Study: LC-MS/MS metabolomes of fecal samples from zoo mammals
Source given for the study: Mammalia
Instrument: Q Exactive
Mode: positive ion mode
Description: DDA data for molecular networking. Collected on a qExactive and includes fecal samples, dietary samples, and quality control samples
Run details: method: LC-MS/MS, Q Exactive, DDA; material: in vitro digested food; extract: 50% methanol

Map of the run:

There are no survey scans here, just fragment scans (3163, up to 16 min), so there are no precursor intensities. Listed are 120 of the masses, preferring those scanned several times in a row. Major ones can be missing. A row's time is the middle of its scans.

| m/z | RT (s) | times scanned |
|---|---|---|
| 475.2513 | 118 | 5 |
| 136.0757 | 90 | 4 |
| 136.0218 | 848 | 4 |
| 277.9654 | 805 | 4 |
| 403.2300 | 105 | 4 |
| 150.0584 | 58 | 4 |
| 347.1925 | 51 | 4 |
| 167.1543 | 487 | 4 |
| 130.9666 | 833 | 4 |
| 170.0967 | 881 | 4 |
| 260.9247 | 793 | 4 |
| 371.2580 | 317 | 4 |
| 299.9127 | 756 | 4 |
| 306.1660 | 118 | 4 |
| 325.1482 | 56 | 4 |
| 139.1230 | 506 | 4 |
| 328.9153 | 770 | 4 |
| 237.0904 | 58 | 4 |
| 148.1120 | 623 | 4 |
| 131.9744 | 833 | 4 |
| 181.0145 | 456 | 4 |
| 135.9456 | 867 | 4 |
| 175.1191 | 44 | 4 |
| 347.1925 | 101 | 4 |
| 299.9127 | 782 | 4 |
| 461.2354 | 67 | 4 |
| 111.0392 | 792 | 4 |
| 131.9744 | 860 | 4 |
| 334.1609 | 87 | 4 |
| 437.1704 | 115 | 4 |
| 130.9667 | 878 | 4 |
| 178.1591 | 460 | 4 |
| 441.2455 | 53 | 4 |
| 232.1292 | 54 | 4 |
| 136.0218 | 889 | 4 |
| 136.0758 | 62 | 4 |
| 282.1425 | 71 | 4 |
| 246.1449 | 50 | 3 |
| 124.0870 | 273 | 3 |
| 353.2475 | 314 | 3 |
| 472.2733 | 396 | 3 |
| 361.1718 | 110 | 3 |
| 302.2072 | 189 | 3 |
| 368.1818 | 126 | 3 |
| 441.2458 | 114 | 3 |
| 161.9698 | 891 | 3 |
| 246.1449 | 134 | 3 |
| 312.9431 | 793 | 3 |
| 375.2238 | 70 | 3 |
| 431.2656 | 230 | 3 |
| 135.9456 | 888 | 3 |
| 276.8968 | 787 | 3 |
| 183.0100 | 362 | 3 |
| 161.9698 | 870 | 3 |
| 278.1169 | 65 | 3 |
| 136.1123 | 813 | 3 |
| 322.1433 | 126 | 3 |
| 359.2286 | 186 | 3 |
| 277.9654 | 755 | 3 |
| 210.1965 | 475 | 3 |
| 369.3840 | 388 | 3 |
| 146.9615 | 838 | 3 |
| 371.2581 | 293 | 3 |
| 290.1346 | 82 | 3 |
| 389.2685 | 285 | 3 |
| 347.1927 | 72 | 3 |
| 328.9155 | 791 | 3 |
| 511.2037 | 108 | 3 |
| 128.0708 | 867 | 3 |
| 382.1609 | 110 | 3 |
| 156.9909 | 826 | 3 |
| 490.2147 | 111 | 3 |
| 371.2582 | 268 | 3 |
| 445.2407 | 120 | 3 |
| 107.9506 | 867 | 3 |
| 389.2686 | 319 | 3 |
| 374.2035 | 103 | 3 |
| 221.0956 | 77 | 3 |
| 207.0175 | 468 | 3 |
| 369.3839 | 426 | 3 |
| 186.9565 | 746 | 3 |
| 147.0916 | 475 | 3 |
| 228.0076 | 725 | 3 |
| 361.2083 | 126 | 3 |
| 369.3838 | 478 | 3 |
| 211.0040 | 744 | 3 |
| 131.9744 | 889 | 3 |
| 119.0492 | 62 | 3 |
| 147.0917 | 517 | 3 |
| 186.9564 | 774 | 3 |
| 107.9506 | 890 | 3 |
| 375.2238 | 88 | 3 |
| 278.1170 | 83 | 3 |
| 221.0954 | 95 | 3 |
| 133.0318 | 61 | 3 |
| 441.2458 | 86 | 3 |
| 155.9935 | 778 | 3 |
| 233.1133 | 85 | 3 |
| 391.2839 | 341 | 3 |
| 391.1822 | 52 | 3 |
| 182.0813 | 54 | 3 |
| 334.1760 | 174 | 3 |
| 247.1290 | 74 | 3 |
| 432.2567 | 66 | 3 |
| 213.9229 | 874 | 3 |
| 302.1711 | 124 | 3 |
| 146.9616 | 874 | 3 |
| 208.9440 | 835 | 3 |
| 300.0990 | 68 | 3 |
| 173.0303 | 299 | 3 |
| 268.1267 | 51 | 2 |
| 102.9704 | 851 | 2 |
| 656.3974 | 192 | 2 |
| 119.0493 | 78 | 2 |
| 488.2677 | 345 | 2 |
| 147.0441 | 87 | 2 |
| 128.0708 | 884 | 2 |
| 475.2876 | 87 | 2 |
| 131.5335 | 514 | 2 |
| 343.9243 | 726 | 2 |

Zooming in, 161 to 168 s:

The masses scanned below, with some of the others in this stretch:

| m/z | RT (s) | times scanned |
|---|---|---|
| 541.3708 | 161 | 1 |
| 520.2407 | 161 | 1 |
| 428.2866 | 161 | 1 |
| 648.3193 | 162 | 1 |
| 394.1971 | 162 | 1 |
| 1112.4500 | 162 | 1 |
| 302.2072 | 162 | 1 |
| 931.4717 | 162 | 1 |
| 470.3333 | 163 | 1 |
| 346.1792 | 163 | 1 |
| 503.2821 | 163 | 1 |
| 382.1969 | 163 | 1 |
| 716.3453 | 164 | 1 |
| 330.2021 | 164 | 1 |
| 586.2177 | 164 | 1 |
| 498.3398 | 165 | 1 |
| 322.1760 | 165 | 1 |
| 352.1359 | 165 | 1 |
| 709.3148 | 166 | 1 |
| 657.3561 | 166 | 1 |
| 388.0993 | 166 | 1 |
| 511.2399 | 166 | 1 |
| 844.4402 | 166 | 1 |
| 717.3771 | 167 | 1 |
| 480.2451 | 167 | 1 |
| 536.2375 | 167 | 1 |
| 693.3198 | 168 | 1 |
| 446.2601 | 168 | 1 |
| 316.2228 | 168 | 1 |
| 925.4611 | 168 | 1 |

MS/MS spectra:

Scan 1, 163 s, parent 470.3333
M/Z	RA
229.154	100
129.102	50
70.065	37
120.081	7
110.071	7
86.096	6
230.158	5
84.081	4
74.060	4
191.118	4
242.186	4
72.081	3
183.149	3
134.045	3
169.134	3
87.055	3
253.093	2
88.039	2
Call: Ion formula C23H44N5O5+; adduct and structure open.
Peaks: 229.154 = C11H21N2O3+; 129.102 = C6H13N2O+; 120.081 = C8H10N+; 110.071 = C5H8N3+; 86.096 = C5H12N+; 70.065 = C4H8N+

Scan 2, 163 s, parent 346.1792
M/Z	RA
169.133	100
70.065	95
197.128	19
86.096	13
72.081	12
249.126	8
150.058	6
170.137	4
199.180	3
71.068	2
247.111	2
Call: [M+H]+ of C15H27N3O4S; probably Pro-Val-Met, CSCCC(NC(=O)C(NC(=O)C1CCCN1)C(C)C)C(=O)O or a near isomer.
Peaks: 249.126 = C10H21N2O3S+ (C5H7NO lost); 197.128 = C10H17N2O2+; 169.133 = C9H17N2O+; 150.058 = C5H12NO2S+; 86.096 = C5H12N+; 72.081 = C4H10N+; 70.065 = C4H8N+

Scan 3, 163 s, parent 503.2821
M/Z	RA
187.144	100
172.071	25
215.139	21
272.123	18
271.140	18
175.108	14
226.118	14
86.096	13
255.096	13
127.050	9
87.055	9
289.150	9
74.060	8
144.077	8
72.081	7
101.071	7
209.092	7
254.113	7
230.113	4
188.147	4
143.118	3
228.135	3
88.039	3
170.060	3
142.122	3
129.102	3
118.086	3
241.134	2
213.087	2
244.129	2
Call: Ion C21H39N6O8+, likely [M+H]+ of C21H38N6O8; structure open.
Structure candidates for C21H38N6O8 [M+H]+, most likely first: CC(C)CC(NC(=O)C(N)C(C)O)C(=O)NC(CC(N)=O)C(=O)NCC(=O)NC(C(=O)O)C(C)C (in silico), p=0.11; not listed, p=0.89
Peaks: 289.150 = C11H21N4O5+; 272.123 = C11H18N3O5+; 255.096 = C9H13N5O4+•; 254.113 = C11H16N3O4+; 226.118 = C10H16N3O3+; 215.139 = C10H19N2O3+; 209.092 = C10H13N2O3+; 187.144 = C9H19N2O2+; 175.108 = C7H15N2O3+; 172.071 = C6H10N3O3+; 144.077 = C5H10N3O2+; 127.050 = C5H7N2O2+; 101.071 = C4H9N2O+; 87.055 = C3H7N2O+; 86.096 = C5H12N+; 74.060 = C3H8NO+; 72.081 = C4H10N+

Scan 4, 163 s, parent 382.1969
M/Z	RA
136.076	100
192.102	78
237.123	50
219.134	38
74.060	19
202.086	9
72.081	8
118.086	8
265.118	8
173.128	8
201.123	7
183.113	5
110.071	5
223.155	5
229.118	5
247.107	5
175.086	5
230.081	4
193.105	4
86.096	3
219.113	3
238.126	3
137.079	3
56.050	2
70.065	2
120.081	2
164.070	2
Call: [M+H]+ of C18H27N3O6; a weak lead is Tyr-Thr-Val, CC(C)C(NC(=O)C(NC(=O)C(N)Cc1ccc(O)cc1)C(C)O)C(=O)O or something close to it. Class: Carboxylic acids and derivatives.
Peaks: 265.118 = C13H17N2O4+; 247.107 = C13H15N2O3+; 237.123 = C12H17N2O3+; 229.118 = C10H17N2O4+; 219.134 = C9H19N2O4+; 202.086 = C12H12NO2+; 201.123 = C9H17N2O3+; 192.102 = C11H14NO2+; 183.113 = C9H15N2O2+; 175.086 = C10H11N2O+; 173.128 = C8H17N2O2+; 136.076 = C8H10NO+; 118.086 = C5H12NO2+; 110.071 = C5H8N3+; 74.060 = C3H8NO+; 72.081 = C4H10N+

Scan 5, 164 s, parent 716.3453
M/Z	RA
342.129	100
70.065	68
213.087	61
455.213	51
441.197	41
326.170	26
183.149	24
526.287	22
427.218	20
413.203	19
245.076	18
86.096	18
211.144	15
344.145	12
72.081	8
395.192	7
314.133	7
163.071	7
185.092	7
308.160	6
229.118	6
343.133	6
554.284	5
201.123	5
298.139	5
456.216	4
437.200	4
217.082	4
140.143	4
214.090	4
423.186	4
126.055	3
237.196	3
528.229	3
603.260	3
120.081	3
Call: Ion C30H50N7O13+, likely [M+H]+ of C30H49N7O13; structure open.
Peaks: 344.145 = C14H22N3O7+; 342.129 = C14H20N3O7+; 326.170 = C15H24N3O5+; 308.160 = C15H22N3O4+; 298.139 = C13H20N3O5+; 245.076 = C9H13N2O6+; 229.118 = C10H17N2O4+; 213.087 = C9H13N2O4+; 211.144 = C11H19N2O2+; 201.123 = C9H17N2O3+; 185.092 = C8H13N2O3+; 183.149 = C10H19N2O+; 163.071 = C5H11N2O4+; 86.096 = C5H12N+; 72.081 = C4H10N+; 70.065 = C4H8N+

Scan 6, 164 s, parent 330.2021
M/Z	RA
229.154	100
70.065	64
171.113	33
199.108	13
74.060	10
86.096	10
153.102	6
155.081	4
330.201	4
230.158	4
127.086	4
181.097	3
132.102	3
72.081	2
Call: Ion C15H28N3O5+, likely [M+H]+ of C15H27N3O5; structure open.
Structure candidates for C15H27N3O5 [M+H]+, most likely first: Thr-Pro-Ile, CCC(C)C(NC(=O)C1CCCN1C(=O)C(N)C(C)O)C(=O)O, p=0.27; Thr-Pro-Leu, CC(C)CC(NC(=O)C1CCCN1C(=O)C(N)C(C)O)C(=O)O, p=0.15; not listed, p=0.58
Peaks: 330.201 = C15H28N3O5+ (precursor); 229.154 = C11H21N2O3+; 199.108 = C9H15N2O3+; 171.113 = C8H15N2O2+; 155.081 = C7H11N2O2+; 153.102 = C8H13N2O+; 86.096 = C5H12N+; 74.060 = C3H8NO+; 70.065 = C4H8N+

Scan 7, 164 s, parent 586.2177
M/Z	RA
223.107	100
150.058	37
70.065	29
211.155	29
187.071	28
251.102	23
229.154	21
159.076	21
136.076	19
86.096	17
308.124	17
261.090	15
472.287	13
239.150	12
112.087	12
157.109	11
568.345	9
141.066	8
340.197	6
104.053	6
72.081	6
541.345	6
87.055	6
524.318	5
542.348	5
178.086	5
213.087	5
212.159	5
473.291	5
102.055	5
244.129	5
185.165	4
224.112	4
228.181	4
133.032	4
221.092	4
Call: Ion C24H36N5O10S+, likely [M+H]+ of C24H35N5O10S; structure open.
Structure candidates for C24H35N5O10S [M+H]+, most likely first: CSCCC(NC(=O)C(CCC(=O)O)NC(=O)CNC(=O)C(Cc1ccc(O)cc1)NC(=O)C(N)CO)C(=O)O (in silico), p=0.22; not listed, p=0.78
Peaks: 308.124 = C14H18N3O5+; 251.102 = C12H15N2O4+; 244.129 = C10H18N3O4+; 239.150 = C11H19N4O2+; 229.154 = C11H21N2O3+; 223.107 = C11H15N2O3+; 213.087 = C9H13N2O4+; 211.155 = C10H19N4O+; 187.071 = C7H11N2O4+; 185.165 = C10H21N2O+; 178.086 = C10H12NO2+; 159.076 = C6H11N2O3+; 157.109 = C6H13N4O+; 150.058 = C5H12NO2S+; 141.066 = C6H9N2O2+; 136.076 = C8H10NO+; 133.032 = C5H9O2S+; 112.087 = C5H10N3+; 104.053 = C4H10NS+; 102.055 = C4H8NO2+; 87.055 = C3H7N2O+; 86.096 = C5H12N+; 72.081 = C4H10N+; 70.065 = C4H8N+

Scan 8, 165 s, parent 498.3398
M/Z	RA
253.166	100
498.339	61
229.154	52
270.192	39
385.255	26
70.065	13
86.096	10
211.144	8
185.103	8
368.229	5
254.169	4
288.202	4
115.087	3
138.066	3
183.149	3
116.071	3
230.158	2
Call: Best ion formula, uncertain: C23H44N7O5+.
Peaks: 498.339 = C23H44N7O5+ (precursor); 385.255 = C17H33N6O4+; 368.229 = C17H30N5O4+; 270.192 = C12H24N5O2+; 253.166 = C12H21N4O2+; 229.154 = C11H21N2O3+; 211.144 = C11H19N2O2+; 185.103 = C7H13N4O2+; 86.096 = C5H12N+; 70.065 = C4H8N+

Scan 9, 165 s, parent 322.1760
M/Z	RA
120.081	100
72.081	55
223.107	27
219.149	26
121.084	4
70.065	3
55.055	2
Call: [M+H]+ of C16H23N3O4; probably Val-Phe-Gly, CC(C)C(N)C(=O)NC(Cc1ccccc1)C(=O)NCC(=O)O or a near isomer.
Peaks: 223.107 = C11H15N2O3+ (C5H9NO lost); 219.149 = C13H19N2O+; 120.081 = C8H10N+; 72.081 = C4H10N+

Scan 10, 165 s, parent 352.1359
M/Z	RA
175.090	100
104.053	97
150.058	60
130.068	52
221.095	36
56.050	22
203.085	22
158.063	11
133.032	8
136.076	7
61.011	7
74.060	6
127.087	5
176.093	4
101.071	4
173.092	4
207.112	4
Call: [M+H]+ of C13H25N3O4S2; a weak lead is Met-Ala-Met, CSCCC(N)C(=O)NC(C)C(=O)NC(CCSC)C(=O)O or something close to it. Class: Carboxylic acids and derivatives.
Structure candidates for C13H25N3O4S2 [M+H]+, most likely first: Met-Ala-Met, CSCCC(N)C(=O)NC(C)C(=O)NC(CCSC)C(=O)O, p=0.40; not listed, p=0.60
Peaks: 221.095 = C8H17N2O3S+; 203.085 = C8H15N2O2S+; 175.090 = C7H15N2OS+; 158.063 = C7H12NOS+; 150.058 = C5H12NO2S+; 136.076 = C8H10NO+; 133.032 = C5H9O2S+; 130.068 = C6H12NS+; 127.087 = C6H11N2O+; 104.053 = C4H10NS+; 101.071 = C4H9N2O+; 74.060 = C3H8NO+; 61.011 = C2H5S+; 56.050 = C3H6N+

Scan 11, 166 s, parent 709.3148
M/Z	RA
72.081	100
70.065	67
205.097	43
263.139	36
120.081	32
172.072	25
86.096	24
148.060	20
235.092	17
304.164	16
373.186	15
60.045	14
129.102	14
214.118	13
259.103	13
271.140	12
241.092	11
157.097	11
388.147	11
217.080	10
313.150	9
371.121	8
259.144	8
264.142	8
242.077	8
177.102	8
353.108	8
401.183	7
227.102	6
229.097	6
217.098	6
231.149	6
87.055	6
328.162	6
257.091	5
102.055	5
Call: By mass alone: 172.072 C6H10N3O3+, 157.097 C7H13N2O2+, 148.060 C5H10NO4+, 129.102 C6H13N2O+, 120.081 C8H10N+, 102.055 C4H8NO2+, 87.055 C3H7N2O+, 86.096 C5H12N+, 72.081 C4H10N+, 70.065 C4H8N+, 60.045 C2H6NO+. Commonly read as 120.081 (phenylalanine immonium), 86.096 (leucine or isoleucine immonium), 70.065 (proline immonium), though other structures fit.

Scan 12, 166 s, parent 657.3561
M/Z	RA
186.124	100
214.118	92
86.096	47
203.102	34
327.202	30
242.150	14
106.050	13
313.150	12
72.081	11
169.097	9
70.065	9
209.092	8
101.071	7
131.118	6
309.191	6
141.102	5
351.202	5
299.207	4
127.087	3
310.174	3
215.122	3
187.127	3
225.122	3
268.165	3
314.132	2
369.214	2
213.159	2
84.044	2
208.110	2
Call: Ion formula C28H49N8O10+; adduct and structure open.
Peaks: 299.207 = C14H27N4O3+; 242.150 = C11H20N3O3+; 214.118 = C9H16N3O3+; 209.092 = C10H13N2O3+; 203.102 = C8H15N2O4+; 186.124 = C8H16N3O2+; 169.097 = C8H13N2O2+; 141.102 = C7H13N2O+; 131.118 = C6H15N2O+; 106.050 = C3H8NO3+; 101.071 = C4H9N2O+; 86.096 = C5H12N+; 72.081 = C4H10N+; 70.065 = C4H8N+

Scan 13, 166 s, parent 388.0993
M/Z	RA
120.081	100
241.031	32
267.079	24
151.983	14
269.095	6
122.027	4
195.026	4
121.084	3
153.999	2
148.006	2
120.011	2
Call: Ion C15H22N3O5S2+, likely [M+H]+ of C15H21N3O5S2; structure open. Class: Carboxylic acids and derivatives.
Structure candidates for C15H21N3O5S2 [M+H]+, most likely first: NC(CSSCC(NC(=O)C(N)Cc1ccccc1)C(=O)O)C(=O)O (in silico), p=0.20; not listed, p=0.80
Peaks: 269.095 = C12H17N2O3S+; 267.079 = C12H15N2O3S+; 151.983 = C3H6NO2S2+; 122.027 = C3H8NO2S+; 120.081 = C8H10N+

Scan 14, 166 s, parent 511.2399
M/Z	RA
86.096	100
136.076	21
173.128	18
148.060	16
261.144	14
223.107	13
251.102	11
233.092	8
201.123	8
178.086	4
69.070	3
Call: By mass alone: 173.128 C8H17N2O2+, 148.060 C5H10NO4+, 136.076 C8H10NO+, 86.096 C5H12N+. Commonly read as 136.076 (tyrosine immonium), 86.096 (leucine or isoleucine immonium), though other structures fit. Ranked ion formulas (unconfirmed): C23H35N4O9+, score 0.37.

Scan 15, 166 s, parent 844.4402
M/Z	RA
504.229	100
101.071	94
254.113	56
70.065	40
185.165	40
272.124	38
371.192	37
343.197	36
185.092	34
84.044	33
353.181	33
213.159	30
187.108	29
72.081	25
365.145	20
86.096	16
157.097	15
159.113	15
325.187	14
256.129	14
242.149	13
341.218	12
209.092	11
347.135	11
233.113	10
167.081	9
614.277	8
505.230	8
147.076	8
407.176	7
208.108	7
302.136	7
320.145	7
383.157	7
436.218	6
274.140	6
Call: By mass alone: 167.081 C8H11N2O2+, 159.113 C7H15N2O2+, 157.097 C7H13N2O2+, 147.076 C5H11N2O3+, 101.071 C4H9N2O+, 86.096 C5H12N+, 84.044 C4H6NO+, 72.081 C4H10N+, 70.065 C4H8N+. Commonly read as 86.096 (leucine or isoleucine immonium), 84.044 (glutamate or glutamine fragment), 70.065 (proline immonium), though other structures fit.

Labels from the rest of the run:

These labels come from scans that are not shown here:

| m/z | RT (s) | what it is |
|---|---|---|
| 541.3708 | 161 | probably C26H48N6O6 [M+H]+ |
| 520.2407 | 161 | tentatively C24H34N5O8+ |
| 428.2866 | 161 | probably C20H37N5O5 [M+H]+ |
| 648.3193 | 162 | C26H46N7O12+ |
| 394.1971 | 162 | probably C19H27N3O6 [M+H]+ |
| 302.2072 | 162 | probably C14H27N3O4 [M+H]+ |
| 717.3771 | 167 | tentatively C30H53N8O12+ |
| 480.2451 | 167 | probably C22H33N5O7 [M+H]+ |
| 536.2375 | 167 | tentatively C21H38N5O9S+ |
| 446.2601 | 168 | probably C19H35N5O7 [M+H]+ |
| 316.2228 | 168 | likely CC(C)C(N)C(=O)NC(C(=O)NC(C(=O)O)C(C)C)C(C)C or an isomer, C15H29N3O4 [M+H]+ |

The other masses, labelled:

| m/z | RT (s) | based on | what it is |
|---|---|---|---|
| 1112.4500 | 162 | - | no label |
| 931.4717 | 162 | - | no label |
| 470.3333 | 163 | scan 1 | C23H44N5O5+ |
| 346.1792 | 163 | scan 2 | likely Pro-Val-Met or an isomer, C15H27N3O4S [M+H]+ |
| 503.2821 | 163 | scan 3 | probably C21H38N6O8 [M+H]+ |
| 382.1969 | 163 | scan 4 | tentatively Tyr-Thr-Val or an isomer, C18H27N3O6 [M+H]+ |
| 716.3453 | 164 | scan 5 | probably C30H49N7O13 [M+H]+ |
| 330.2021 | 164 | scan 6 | probably C15H27N3O5 [M+H]+ |
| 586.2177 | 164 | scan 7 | probably C24H35N5O10S [M+H]+ |
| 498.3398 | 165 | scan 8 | tentatively C23H44N7O5+ |
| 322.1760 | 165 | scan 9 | likely Val-Phe-Gly or an isomer, C16H23N3O4 [M+H]+ |
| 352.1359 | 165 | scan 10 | tentatively Met-Ala-Met or an isomer, C13H25N3O4S2 [M+H]+ |
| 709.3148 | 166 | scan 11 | no label |
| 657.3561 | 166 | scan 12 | C28H49N8O10+ |
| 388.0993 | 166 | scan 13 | probably C15H21N3O5S2 [M+H]+ |
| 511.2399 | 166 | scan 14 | no label |
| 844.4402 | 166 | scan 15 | no label |
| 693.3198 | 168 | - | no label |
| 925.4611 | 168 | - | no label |